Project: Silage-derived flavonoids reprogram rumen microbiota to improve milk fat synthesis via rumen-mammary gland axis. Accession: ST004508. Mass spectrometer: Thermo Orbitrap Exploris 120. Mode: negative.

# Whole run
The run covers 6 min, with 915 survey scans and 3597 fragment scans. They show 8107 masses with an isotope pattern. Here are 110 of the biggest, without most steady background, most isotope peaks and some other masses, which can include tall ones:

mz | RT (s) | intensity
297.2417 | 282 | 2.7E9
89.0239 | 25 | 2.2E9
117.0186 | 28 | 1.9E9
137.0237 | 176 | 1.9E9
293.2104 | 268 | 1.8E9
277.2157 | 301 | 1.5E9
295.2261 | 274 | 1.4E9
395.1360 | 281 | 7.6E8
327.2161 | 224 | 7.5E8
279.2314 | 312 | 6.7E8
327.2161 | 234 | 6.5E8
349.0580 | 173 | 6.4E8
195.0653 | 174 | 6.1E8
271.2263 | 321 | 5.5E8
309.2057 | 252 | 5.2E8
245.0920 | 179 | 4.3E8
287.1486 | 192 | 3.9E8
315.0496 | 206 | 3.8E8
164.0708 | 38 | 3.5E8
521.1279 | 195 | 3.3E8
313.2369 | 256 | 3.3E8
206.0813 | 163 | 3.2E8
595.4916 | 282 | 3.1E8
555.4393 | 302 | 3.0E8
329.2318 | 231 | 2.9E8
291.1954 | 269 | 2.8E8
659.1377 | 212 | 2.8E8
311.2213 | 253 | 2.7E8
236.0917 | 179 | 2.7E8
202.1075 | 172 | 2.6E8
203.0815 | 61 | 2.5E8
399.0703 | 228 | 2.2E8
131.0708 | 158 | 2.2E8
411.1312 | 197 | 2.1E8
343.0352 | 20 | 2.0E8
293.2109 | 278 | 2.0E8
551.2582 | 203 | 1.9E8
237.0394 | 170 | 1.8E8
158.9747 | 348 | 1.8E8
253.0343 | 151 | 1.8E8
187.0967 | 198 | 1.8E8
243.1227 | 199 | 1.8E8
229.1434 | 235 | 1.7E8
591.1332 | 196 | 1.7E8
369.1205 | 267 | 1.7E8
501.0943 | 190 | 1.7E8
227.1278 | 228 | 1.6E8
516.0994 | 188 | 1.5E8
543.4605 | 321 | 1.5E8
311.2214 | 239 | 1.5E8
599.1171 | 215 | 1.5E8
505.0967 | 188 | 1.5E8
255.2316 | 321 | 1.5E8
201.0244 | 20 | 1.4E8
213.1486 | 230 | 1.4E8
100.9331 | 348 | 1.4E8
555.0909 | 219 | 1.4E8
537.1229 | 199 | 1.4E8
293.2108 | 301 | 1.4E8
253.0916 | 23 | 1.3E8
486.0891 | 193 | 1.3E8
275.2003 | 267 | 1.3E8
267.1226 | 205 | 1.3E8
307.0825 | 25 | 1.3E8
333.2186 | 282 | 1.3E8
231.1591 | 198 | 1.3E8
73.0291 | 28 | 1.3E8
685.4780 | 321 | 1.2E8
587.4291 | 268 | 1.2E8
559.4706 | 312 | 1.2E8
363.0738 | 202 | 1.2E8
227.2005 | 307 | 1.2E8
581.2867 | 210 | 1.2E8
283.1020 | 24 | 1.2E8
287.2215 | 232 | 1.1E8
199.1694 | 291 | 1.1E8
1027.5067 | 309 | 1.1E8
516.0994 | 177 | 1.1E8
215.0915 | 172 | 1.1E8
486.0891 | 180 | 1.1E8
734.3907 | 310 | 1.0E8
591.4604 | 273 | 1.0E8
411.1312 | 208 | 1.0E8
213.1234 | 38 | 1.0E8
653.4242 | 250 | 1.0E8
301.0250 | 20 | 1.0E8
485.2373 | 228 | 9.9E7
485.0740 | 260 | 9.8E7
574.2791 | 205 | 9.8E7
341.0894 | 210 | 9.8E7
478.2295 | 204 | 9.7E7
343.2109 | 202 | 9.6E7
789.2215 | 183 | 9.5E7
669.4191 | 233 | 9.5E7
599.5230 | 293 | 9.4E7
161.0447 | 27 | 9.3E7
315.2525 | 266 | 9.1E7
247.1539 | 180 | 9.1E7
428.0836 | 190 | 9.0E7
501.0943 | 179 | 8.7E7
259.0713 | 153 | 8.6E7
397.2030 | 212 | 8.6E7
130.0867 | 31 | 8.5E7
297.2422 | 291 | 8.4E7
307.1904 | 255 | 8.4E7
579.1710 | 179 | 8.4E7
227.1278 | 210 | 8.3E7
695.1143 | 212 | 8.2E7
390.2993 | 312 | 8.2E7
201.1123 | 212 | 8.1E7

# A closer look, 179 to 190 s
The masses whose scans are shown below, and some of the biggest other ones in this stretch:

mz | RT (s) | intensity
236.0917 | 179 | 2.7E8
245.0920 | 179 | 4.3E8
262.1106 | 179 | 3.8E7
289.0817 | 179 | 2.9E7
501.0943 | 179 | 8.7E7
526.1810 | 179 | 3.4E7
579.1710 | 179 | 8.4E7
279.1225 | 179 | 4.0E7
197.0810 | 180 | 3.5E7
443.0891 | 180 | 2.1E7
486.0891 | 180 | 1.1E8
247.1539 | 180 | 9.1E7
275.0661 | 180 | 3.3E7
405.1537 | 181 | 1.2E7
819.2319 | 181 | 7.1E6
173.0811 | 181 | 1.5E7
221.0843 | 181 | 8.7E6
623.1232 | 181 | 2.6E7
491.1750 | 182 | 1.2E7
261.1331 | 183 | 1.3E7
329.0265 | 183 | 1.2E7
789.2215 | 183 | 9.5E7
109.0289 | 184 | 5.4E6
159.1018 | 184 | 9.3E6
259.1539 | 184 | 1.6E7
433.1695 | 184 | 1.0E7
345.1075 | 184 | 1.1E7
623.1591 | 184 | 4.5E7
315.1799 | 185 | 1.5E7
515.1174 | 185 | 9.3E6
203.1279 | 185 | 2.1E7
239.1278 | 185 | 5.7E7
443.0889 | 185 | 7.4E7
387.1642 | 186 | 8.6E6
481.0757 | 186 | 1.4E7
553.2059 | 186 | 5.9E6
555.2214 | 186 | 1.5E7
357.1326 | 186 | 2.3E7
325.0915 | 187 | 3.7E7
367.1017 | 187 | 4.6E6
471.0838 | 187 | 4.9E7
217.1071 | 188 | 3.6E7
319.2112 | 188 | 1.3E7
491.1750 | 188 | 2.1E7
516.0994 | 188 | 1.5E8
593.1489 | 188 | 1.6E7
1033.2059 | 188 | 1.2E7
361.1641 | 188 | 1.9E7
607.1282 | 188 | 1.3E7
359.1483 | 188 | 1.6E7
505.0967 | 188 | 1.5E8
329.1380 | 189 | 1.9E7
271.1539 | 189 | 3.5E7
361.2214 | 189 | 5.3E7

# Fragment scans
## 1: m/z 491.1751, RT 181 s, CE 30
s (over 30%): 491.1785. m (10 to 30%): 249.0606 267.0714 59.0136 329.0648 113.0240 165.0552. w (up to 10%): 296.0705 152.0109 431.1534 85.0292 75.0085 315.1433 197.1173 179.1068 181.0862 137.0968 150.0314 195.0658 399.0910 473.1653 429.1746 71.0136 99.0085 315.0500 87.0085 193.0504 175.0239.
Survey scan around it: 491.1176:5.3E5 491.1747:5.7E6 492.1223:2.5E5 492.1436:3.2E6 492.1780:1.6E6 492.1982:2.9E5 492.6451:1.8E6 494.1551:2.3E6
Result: Precursor loses H2O to 473.1653, C2H4O2 to 431.1534, C6H8O6 to 315.1433. Low-mass fragments fit 137.0968 C9H13O-, 113.0240 C5H5O3-, 99.0085 C4H3O3-, 87.0085 C3H3O3-, 85.0292 C4H5O2-, 75.0085 C2H3O3-, 71.0136 C3H3O2-, 59.0136 C2H3O2-. Often a marker: 113.0240 (hexuronic acid or hexose fragment); isomers are possible.

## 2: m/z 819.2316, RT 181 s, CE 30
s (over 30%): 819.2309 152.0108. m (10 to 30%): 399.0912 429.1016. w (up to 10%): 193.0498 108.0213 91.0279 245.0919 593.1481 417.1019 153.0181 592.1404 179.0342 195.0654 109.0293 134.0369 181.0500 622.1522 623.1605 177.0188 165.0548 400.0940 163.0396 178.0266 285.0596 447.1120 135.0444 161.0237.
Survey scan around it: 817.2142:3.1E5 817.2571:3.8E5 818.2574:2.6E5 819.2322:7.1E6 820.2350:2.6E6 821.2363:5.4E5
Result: Likely formula C38H44O20 ([M-H]-, ion C38H43O20-).
Annotated peaks: m/z 819.2309 C38H43O20- (precursor); m/z 623.1605 C28H31O16- (loss of C10H12O4); m/z 593.1481 C27H29O15-; m/z 429.1016 C18H21O12-; m/z 417.1019 C17H21O12-; m/z 399.0912 C17H19O11-; m/z 195.0654 C10H11O4-; m/z 193.0498 C10H9O4-; m/z 181.0500 C9H9O4-; m/z 179.0342 C9H7O4-; m/z 177.0188 C9H5O4-; m/z 165.0548 C9H9O3-; m/z 163.0396 C9H7O3-; m/z 153.0181 C7H5O4-; m/z 152.0108 C7H4O4-•; m/z 109.0293 C6H5O2-; m/z 108.0213 C6H4O2-•
Possible structures for C38H44O20 [M-H]- (probability): COc1cc(C(O)C(CO)Oc2ccc(C=CC(=O)OCC3(O)COC(OC4C(Oc5ccc(O)c(C(=O)O)c5)OC(CO)C(O)C4O)C3O)cc2OC)ccc1O (in silico) 8%; COc1cc(C=CC(=O)OCC2(O)COC(OC3C(Oc4ccc(O)c(C(=O)O)c4)OCC(O)C3O)C2O)ccc1OC(CO)C(O)c1cc(OC)c(O)c(OC)c1 (in silico) 4%; none of these 88%

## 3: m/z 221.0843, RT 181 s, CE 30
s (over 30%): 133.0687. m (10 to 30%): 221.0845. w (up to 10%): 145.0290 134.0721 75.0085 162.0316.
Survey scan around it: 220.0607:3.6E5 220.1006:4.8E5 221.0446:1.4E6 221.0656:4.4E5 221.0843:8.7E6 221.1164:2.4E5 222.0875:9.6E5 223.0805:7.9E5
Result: Likely formula C9H18O4S ([M-H]-, ion C9H17O4S-).
Annotated peaks: m/z 221.0845 C9H17O4S- (precursor); m/z 133.0687 C6H13OS- (loss of C3H4O3)

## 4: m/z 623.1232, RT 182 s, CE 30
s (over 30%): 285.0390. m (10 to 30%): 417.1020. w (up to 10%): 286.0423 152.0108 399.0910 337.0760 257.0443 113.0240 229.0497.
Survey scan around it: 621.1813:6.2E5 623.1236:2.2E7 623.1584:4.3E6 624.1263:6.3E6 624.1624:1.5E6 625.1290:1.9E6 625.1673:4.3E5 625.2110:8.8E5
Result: Likely formula C27H28O17 ([M-H]-, ion C27H27O17-).
Annotated peaks: m/z 417.1020 C17H21O12-; m/z 399.0910 C17H19O11-; m/z 337.0760 C12H17O11-; m/z 285.0390 C15H9O6-

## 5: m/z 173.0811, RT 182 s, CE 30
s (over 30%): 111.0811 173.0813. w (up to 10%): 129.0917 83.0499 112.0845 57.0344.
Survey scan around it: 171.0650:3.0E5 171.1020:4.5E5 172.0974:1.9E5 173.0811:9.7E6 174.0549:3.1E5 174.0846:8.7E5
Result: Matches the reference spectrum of Suberic acid. Formula C8H14O4, ion [M-H]-, structure C(CCCCC(=O)O)CC(=O)O. No standard was run, so an isomer is possible.
Annotated peaks: m/z 173.0813 C8H13O4- (precursor); m/z 129.0917 C7H13O2- (loss of CO2); m/z 111.0811 C7H11O- (loss of CH2O3); m/z 83.0499 C5H7O- (loss of C3H6O3); m/z 57.0344 C3H5O- (loss of C5H8O3)

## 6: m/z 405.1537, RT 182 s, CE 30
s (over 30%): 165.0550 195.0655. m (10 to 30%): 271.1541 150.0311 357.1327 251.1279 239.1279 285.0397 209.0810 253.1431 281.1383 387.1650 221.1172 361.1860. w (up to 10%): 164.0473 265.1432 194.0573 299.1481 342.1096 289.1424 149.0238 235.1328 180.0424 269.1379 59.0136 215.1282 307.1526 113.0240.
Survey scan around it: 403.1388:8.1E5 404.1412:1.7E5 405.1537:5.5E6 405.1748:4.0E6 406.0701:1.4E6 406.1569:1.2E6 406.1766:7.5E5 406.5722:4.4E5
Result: Likely formula C21H26O8 ([M-H]-, ion C21H25O8-).
Annotated peaks: m/z 357.1327 C20H21O6- (loss of CH4O2); m/z 289.1424 C17H21O4- (loss of C4H4O4); m/z 281.1383 C15H21O5- (loss of C6H4O3); m/z 269.1379 C14H21O5- (loss of C7H4O3); m/z 265.1432 C15H21O4- (loss of C6H4O4); m/z 253.1431 C14H21O4- (loss of C7H4O4); m/z 251.1279 C14H19O4- (loss of C7H6O4); m/z 239.1279 C13H19O4- (loss of C8H6O4); m/z 235.1328 C14H19O3- (loss of C7H6O5); m/z 221.1172 C13H17O3- (loss of C8H8O5); m/z 215.1282 C11H19O4- (loss of C10H6O4); m/z 209.0810 C11H13O4- (loss of C10H12O4); m/z 195.0655 C10H11O4-; m/z 165.0550 C9H9O3-; m/z 150.0311 C8H6O3-•; m/z 149.0238 C8H5O3-; m/z 113.0240 C5H5O3-; m/z 59.0136 C2H3O2-
Possible structures for C21H26O8 [M-H]- (probability): COc1cc(C(O)C(CO)Oc2c(OC)cc(C=CCO)cc2OC)ccc1O 49%; none of these 51%

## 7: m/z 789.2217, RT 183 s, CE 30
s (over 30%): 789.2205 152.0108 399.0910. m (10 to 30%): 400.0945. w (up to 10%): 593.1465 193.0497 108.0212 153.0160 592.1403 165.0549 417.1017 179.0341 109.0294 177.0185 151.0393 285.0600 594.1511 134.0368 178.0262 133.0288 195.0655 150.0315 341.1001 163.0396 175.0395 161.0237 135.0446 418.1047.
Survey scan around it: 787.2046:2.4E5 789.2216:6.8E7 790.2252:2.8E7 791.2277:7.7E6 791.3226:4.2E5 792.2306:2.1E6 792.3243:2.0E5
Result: Likely formula C37H42O19 ([M-H]-, ion C37H41O19-).
Annotated peaks: m/z 789.2205 C37H41O19- (precursor); m/z 592.1403 C27H28O15-•; m/z 417.1017 C17H21O12-; m/z 399.0910 C17H19O11-; m/z 285.0600 C12H13O8-; m/z 193.0497 C10H9O4-; m/z 179.0341 C9H7O4-; m/z 177.0185 C9H5O4-; m/z 165.0549 C9H9O3-; m/z 152.0108 C7H4O4-•; m/z 151.0393 C8H7O3-; m/z 109.0294 C6H5O2-; m/z 108.0212 C6H4O2-•
Possible structures for C37H42O19 [M-H]- (probability): COc1cc(C(O)C(CO)Oc2ccc(C=CC(=O)OCC3(O)COC(OC4C(Oc5ccc(O)c(C(=O)O)c5)OCC(O)C4O)C3O)cc2OC)ccc1O 47%; COc1cc(C(O)C(CO)Oc2ccc(C=CC(=O)OCC3(O)COC(OC4C(Oc5ccc(C(=O)O)c(O)c5)OCC(O)C4O)C3O)cc2OC)ccc1O 4%; none of these 49%

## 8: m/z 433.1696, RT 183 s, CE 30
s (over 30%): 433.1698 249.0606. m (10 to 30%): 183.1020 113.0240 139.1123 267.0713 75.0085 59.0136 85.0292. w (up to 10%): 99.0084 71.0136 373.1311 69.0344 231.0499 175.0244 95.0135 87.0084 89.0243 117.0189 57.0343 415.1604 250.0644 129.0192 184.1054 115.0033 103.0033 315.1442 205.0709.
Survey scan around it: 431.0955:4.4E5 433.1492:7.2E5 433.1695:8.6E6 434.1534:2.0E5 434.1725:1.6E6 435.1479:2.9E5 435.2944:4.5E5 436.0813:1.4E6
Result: The ion is C19H29O11-.
Annotated peaks: m/z 433.1698 C19H29O11- (precursor); m/z 415.1604 C19H27O10- (loss of H2O); m/z 315.1442 C15H23O7- (loss of C4H6O4); m/z 267.0713 C9H15O9- (loss of C10H14O2); m/z 249.0606 C9H13O8- (loss of C10H16O3); m/z 231.0499 C9H11O7-; m/z 205.0709 C8H13O6-; m/z 183.1020 C10H15O3-; m/z 175.0244 C6H7O6-; m/z 139.1123 C9H15O-; m/z 129.0192 C5H5O4-; m/z 117.0189 C4H5O4-; m/z 115.0033 C4H3O4-; m/z 113.0240 C5H5O3-; m/z 103.0033 C3H3O4-; m/z 99.0084 C4H3O3-; m/z 95.0135 C5H3O2-; m/z 89.0243 C3H5O3-; m/z 87.0084 C3H3O3-; m/z 85.0292 C4H5O2-; m/z 75.0085 C2H3O3-; m/z 71.0136 C3H3O2-; m/z 69.0344 C4H5O-; m/z 59.0136 C2H3O2-; m/z 57.0343 C3H5O-

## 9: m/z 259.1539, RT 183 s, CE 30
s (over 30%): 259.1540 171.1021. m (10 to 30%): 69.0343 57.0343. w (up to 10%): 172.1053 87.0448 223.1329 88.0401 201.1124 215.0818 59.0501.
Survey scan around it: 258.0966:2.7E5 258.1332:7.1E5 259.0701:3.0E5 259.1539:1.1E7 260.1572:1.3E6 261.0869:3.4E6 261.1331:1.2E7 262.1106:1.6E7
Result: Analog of FA 18:2;O3; mass difference -68.0626, -C5H8. (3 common, 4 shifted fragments) That gives C13H24O5 ([M-H]-). The scaffold is a hypothesis.
Annotated peaks: m/z 259.1540 C13H23O5- (precursor); m/z 223.1329 C13H19O3- (loss of 2 H2O); m/z 201.1124 C10H17O4- (loss of C3H6O); m/z 171.1021 C9H15O3- (loss of C4H8O2); m/z 87.0448 C4H7O2- (loss of C9H16O3); m/z 69.0343 C4H5O- (loss of C9H18O4); m/z 57.0343 C3H5O-

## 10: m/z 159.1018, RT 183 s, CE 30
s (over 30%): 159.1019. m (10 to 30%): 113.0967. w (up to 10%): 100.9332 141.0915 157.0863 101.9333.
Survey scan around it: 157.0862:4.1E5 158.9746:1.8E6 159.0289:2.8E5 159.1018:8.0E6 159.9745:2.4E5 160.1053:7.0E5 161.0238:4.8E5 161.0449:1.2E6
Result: The ion is C8H15O3-.
Annotated peaks: m/z 159.1019 C8H15O3- (precursor); m/z 141.0915 C8H13O2- (loss of H2O); m/z 113.0967 C7H13O- (loss of CH2O2)

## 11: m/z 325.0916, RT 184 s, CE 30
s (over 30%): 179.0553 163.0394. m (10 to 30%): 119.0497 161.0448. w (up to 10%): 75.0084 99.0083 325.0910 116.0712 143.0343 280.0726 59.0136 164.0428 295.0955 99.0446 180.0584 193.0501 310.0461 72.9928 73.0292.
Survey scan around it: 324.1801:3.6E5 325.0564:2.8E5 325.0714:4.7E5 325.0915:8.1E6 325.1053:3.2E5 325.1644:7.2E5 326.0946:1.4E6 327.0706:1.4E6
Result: Likely formula C15H18O8 ([M-H]-, ion C15H17O8-).
Annotated peaks: m/z 325.0910 C15H17O8- (precursor); m/z 179.0553 C6H11O6- (loss of C9H6O2); m/z 163.0394 C9H7O3- (loss of C6H10O5); m/z 161.0448 C6H9O5- (loss of C9H8O3); m/z 143.0343 C6H7O4- (loss of C9H10O4); m/z 119.0497 C8H7O-; m/z 99.0446 C5H7O2-; m/z 99.0083 C4H3O3-; m/z 75.0084 C2H3O3-; m/z 59.0136 C2H3O2-

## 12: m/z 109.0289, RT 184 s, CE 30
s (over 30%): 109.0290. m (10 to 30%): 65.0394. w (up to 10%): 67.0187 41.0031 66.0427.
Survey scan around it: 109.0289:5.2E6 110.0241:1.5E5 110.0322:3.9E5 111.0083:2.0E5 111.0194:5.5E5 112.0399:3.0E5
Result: The ion is C6H5O2-.
Annotated peaks: m/z 109.0290 C6H5O2- (precursor); m/z 67.0187 C4H3O- (loss of C2H2O); m/z 65.0394 C5H5- (loss of CO2); m/z 41.0031 C2HO- (loss of C4H4O)

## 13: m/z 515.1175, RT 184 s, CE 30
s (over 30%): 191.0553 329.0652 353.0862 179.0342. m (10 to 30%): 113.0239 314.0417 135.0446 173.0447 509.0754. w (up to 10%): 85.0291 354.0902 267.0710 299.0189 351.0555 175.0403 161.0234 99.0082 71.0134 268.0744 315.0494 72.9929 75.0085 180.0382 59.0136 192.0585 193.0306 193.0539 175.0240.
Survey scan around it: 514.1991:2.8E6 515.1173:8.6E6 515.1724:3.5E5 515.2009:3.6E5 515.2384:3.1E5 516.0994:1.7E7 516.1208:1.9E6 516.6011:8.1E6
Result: C25H24O12, [M-H]-: Isochlorogenic acid A or an isomer (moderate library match). O=C(C=Cc1ccc(O)c(O)c1)OC1CC(O)(C(=O)O)CC(OC(=O)C=Cc2ccc(O)c(O)c2)C1O Could also be Cynarin (O=C(C=Cc1ccc(O)c(O)c1)OC1CC(OC(=O)C=Cc2ccc(O)c(O)c2)(C(=O)O)CC(O)C1O).
Annotated peaks: m/z 353.0862 C16H17O9- (loss of C9H6O3); m/z 191.0553 C7H11O6-; m/z 179.0342 C9H7O4-; m/z 173.0447 C7H9O5-; m/z 161.0234 C9H5O3-; m/z 135.0446 C8H7O2-

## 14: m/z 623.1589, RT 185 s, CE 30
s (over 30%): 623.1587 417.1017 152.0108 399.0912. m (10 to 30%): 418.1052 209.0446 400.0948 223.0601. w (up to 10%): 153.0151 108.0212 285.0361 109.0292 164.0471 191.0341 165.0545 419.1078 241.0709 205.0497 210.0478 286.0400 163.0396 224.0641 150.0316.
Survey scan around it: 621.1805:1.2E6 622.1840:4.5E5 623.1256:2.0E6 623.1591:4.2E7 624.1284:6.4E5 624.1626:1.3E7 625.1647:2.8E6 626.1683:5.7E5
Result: Likely formula C28H32O16 ([M-H]-, ion C28H31O16-). Likely class: Organooxygen compounds.
Annotated peaks: m/z 623.1587 C28H31O16- (precursor); m/z 417.1017 C17H21O12-; m/z 399.0912 C17H19O11-; m/z 223.0601 C11H11O5-; m/z 209.0446 C10H9O5-; m/z 191.0341 C10H7O4-; m/z 165.0545 C9H9O3-; m/z 152.0108 C7H4O4-•; m/z 109.0292 C6H5O2-; m/z 108.0212 C6H4O2-•
Possible structures for C28H32O16 [M-H]- (probability): COc1cc(C=CC(=O)OCC2(O)COC(OC3C(Oc4ccc(O)c(C(=O)O)c4)OCC(O)C3O)C2O)cc(OC)c1O (in silico) 14%; none of these 86%

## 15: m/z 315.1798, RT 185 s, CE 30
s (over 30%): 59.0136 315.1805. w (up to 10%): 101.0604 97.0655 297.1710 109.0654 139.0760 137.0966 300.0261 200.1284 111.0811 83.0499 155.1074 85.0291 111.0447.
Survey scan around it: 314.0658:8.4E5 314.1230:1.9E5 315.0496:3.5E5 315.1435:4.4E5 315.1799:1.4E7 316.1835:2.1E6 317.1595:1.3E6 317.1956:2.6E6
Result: Likely formula C16H28O6 ([M-H]-, ion C16H27O6-).
Annotated peaks: m/z 315.1805 C16H27O6- (precursor); m/z 139.0760 C8H11O2- (loss of C8H16O4); m/z 137.0966 C9H13O- (loss of C7H14O5); m/z 109.0654 C7H9O-; m/z 101.0604 C5H9O2-; m/z 97.0655 C6H9O-; m/z 59.0136 C2H3O2-

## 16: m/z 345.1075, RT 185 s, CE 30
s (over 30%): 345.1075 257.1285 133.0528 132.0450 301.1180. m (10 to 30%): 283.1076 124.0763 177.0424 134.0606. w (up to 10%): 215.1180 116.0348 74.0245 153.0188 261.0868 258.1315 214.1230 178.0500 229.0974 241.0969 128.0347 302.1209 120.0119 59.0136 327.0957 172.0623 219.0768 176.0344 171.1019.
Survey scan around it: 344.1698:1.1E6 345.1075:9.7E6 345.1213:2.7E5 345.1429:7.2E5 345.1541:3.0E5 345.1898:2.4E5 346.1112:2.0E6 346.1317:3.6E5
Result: Likely formula C17H18N2O6 ([M-H]-, ion C17H17N2O6-).
Annotated peaks: m/z 345.1075 C17H17N2O6- (precursor); m/z 301.1180 C16H17N2O4- (loss of CO2); m/z 283.1076 C16H15N2O3- (loss of CH2O3); m/z 261.0868 C13H13N2O4- (loss of C4H4O2); m/z 257.1285 C15H17N2O2- (loss of C2O4); m/z 241.0969 C14H13N2O2- (loss of C3H4O4); m/z 229.0974 C13H13N2O2- (loss of C4H4O4); m/z 219.0768 C11H11N2O3- (loss of C6H6O3); m/z 215.1180 C13H15N2O- (loss of C4H2O5); m/z 214.1230 C14H16NO- (loss of C3HNO5); m/z 178.0500 C9H8NO3- (loss of C8H9NO3); m/z 177.0424 C9H7NO3-•; m/z 176.0344 C9H6NO3- (loss of C8H11NO3); m/z 153.0188 C7H5O4- (loss of C10H12N2O2); m/z 134.0606 C8H8NO-; m/z 133.0528 C8H7NO-•; m/z 132.0450 C8H6NO-; m/z 128.0347 C5H6NO3-; m/z 124.0763 C7H10NO-; m/z 116.0348 C4H6NO3-; m/z 74.0245 C2H4NO2-; m/z 59.0136 C2H3O2-

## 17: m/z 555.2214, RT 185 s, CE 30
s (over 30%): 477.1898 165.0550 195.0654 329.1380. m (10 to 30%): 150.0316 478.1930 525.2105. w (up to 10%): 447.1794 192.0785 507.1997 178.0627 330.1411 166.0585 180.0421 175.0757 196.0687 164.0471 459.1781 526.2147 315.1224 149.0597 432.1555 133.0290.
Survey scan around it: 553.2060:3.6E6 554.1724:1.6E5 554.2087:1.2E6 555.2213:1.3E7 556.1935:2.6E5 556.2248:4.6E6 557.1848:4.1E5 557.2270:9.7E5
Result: Likely formula C30H36O10 ([M-H]-, ion C30H35O10-).
Annotated peaks: m/z 525.2105 C29H33O9- (loss of CH2O); m/z 507.1997 C29H31O8- (loss of CH4O2); m/z 477.1898 C28H29O7- (loss of C2H6O3); m/z 447.1794 C27H27O6- (loss of C3H8O4); m/z 329.1380 C19H21O5-; m/z 195.0654 C10H11O4-; m/z 175.0757 C11H11O2-; m/z 165.0550 C9H9O3-; m/z 150.0316 C8H6O3-•
Possible structures for C30H36O10 [M-H]- (probability): COc1cc(C(O)C(CO)Oc2ccc(CC3COC(c4ccc(O)c(OC)c4)C3CO)cc2OC)ccc1O 9%; COc1cc(CC2COC(c3ccc(OC(CO)C(O)c4ccc(O)c(OC)c4)c(OC)c3)C2CO)ccc1O 7%; none of these 84%

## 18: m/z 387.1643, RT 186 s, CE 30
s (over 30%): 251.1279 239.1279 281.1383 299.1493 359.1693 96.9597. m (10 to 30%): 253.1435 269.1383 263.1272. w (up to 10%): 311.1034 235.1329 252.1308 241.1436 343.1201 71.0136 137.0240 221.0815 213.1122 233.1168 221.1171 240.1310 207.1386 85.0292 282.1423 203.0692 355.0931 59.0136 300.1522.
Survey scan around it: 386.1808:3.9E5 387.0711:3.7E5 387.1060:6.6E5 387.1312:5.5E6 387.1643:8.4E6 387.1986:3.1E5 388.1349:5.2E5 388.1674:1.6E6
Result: Best ion formula, uncertain: C18H27O9-.
Annotated peaks: m/z 359.1693 C17H27O8- (loss of CO); m/z 299.1493 C15H23O6- (loss of C3H4O3); m/z 281.1383 C15H21O5- (loss of C3H6O4); m/z 269.1383 C14H21O5- (loss of C4H6O4); m/z 263.1272 C15H19O4- (loss of C3H8O5); m/z 253.1435 C14H21O4- (loss of C4H6O5); m/z 251.1279 C14H19O4- (loss of C4H8O5); m/z 241.1436 C13H21O4- (loss of C5H6O5); m/z 239.1279 C13H19O4- (loss of C5H8O5); m/z 235.1329 C14H19O3- (loss of C4H8O6); m/z 233.1168 C14H17O3- (loss of C4H10O6); m/z 221.1171 C13H17O3- (loss of C5H10O6); m/z 221.0815 C12H13O4- (loss of C6H14O5); m/z 213.1122 C11H17O4- (loss of C7H10O5); m/z 207.1386 C13H19O2- (loss of C5H8O7); m/z 137.0240 C7H5O3-; m/z 85.0292 C4H5O2-; m/z 71.0136 C3H3O2-

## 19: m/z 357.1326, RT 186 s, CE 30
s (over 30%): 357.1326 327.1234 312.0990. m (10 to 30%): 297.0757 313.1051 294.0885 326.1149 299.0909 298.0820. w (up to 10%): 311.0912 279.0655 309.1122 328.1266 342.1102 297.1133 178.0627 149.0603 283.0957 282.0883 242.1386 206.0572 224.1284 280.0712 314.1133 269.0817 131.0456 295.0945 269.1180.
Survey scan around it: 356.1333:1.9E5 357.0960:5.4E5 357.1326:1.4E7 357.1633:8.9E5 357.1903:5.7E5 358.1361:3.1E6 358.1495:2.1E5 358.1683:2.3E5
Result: The ion is C20H21O6-.
Annotated peaks: m/z 357.1326 C20H21O6- (precursor); m/z 342.1102 C19H18O6-•; m/z 327.1234 C19H19O5- (loss of CH2O); m/z 326.1149 C19H18O5-•; m/z 312.0990 C18H16O5-•; m/z 311.0912 C18H15O5- (loss of C2H6O); m/z 309.1122 C19H17O4- (loss of CH4O2); m/z 299.0909 C17H15O5- (loss of C3H6O); m/z 297.0757 C17H13O5- (loss of C3H8O); m/z 294.0885 C18H14O4-•; m/z 283.0957 C17H15O4- (loss of C3H6O2); m/z 279.0655 C17H11O4-; m/z 269.1180 C17H17O3- (loss of C3H4O3); m/z 269.0817 C16H13O4- (loss of C4H8O2); m/z 149.0603 C9H9O2-

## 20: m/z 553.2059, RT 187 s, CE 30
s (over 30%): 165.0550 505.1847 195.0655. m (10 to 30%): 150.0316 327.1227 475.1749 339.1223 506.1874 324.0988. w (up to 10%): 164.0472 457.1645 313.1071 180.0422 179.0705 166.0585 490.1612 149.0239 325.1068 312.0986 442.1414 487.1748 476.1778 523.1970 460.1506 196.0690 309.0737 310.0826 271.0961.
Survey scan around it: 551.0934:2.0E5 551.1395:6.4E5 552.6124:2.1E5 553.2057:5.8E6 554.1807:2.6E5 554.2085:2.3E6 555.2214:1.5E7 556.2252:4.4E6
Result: Likely formula C30H34O10 ([M-H]-, ion C30H33O10-).
Annotated peaks: m/z 505.1847 C29H29O8- (loss of CH4O2); m/z 487.1748 C29H27O7-; m/z 475.1749 C28H27O7- (loss of C2H6O3); m/z 457.1645 C28H25O6-; m/z 339.1223 C20H19O5-; m/z 327.1227 C19H19O5-; m/z 325.1068 C19H17O5-; m/z 324.0988 C19H16O5-•; m/z 313.1071 C18H17O5-; m/z 195.0655 C10H11O4-; m/z 179.0705 C10H11O3-; m/z 165.0550 C9H9O3-; m/z 150.0316 C8H6O3-•; m/z 149.0239 C8H5O3-
Possible structures for C30H34O10 [M-H]- (probability): COc1cc(C(O)C(CO)Oc2ccc(C3Oc4c(OC)cc(C=CCO)cc4C3CO)cc2OC)ccc1O 38%; COc1cc(CC2(O)COC(c3cc4c(c(OC)c3)OC(CO)(c3ccc(O)c(OC)c3)C4)C2CO)ccc1O 4%; Lappaol E, COc1cc(CC2C(=O)OCC2Cc2ccc(OC(CO)C(O)c3ccc(O)c(OC)c3)c(OC)c2)ccc1O 4%; none of these 54%

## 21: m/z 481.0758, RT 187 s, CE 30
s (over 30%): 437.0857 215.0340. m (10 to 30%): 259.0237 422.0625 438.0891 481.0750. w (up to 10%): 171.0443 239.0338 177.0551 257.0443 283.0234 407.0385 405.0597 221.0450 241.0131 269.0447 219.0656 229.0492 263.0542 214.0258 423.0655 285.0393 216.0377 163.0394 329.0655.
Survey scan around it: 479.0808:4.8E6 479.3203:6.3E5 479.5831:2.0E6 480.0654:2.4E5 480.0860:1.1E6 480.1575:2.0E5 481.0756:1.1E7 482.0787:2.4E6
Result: Likely formula C24H18O11 ([M-H]-, ion C24H17O11-).
Annotated peaks: m/z 481.0750 C24H17O11- (precursor); m/z 437.0857 C23H17O9- (loss of CO2); m/z 422.0625 C22H14O9-•; m/z 407.0385 C21H11O9- (loss of C3H6O2); m/z 259.0237 C13H7O6-; m/z 257.0443 C14H9O5-; m/z 215.0340 C12H7O4-; m/z 177.0551 C10H9O3-; m/z 171.0443 C11H7O2-

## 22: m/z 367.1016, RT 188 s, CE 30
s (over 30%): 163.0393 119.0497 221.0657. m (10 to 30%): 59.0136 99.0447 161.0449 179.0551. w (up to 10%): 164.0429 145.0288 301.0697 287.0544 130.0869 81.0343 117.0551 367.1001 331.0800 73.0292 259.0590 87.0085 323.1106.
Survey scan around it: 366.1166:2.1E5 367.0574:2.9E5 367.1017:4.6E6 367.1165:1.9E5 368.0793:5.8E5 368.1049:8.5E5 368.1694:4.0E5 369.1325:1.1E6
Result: Likely formula C17H20O9 ([M-H]-, ion C17H19O9-).
Annotated peaks: m/z 367.1001 C17H19O9- (precursor); m/z 221.0657 C8H13O7- (loss of C9H6O2); m/z 179.0551 C6H11O6- (loss of C11H8O3); m/z 163.0393 C9H7O3-; m/z 161.0449 C6H9O5-; m/z 119.0497 C8H7O-; m/z 99.0447 C5H7O2-; m/z 59.0136 C2H3O2-

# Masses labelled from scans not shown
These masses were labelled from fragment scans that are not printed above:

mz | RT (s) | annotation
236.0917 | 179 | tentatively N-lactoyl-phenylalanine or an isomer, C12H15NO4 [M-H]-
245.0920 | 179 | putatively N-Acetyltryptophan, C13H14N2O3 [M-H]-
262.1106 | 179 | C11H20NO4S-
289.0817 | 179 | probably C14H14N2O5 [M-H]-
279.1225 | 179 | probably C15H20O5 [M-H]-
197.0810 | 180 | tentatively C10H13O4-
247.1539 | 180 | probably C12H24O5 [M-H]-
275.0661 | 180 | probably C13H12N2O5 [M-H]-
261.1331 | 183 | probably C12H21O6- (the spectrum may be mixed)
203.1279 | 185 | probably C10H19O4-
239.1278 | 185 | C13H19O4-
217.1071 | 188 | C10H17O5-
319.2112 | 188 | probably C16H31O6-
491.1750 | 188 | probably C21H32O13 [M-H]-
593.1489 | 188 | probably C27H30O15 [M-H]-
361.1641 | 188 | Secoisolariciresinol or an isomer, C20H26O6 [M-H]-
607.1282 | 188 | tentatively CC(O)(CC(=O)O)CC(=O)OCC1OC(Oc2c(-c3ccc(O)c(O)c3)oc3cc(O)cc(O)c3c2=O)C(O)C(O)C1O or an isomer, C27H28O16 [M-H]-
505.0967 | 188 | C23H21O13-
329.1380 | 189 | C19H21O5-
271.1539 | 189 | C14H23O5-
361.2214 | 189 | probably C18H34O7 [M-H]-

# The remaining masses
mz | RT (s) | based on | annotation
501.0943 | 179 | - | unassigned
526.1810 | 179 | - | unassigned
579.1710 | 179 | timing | probably [2M-H]- of the molecule that gives 289.0817 (C14H14N2O5)
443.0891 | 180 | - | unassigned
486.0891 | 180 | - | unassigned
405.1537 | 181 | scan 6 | probably C21H26O8 [M-H]-
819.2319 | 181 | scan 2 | probably C38H44O20 [M-H]-
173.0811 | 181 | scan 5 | putatively Suberic acid, C8H14O4 [M-H]-
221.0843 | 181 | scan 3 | probably C9H18O4S [M-H]-
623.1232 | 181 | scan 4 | probably C27H28O17 [M-H]-
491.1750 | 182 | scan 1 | unassigned
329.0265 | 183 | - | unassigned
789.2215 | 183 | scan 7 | probably C37H42O19 [M-H]-
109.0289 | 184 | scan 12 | C6H5O2-
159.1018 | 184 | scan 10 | C8H15O3-
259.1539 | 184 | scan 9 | probably C13H24O5 [M-H]-
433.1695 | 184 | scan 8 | C19H29O11-
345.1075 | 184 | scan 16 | probably C17H18N2O6 [M-H]-
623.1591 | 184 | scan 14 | probably C28H32O16 [M-H]-
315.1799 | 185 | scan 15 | probably C16H28O6 [M-H]-
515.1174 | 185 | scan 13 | tentatively Isochlorogenic acid A or an isomer, C25H24O12 [M-H]-
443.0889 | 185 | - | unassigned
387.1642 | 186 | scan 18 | tentatively C18H27O9-
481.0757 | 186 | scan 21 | probably C24H18O11 [M-H]-
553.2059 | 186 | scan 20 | probably C30H34O10 [M-H]-
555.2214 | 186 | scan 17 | probably C30H36O10 [M-H]-
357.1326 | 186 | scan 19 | C20H21O6-
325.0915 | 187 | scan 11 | probably C15H18O8 [M-H]-
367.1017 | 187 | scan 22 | probably C17H20O9 [M-H]-
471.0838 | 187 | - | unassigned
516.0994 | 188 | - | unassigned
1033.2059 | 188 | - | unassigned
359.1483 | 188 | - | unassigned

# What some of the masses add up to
- At 179 s, 2 masses probably come from one molecule, C14H14N2O5: 289.0817 [M-H]- and 579.1710 [2M-H]-.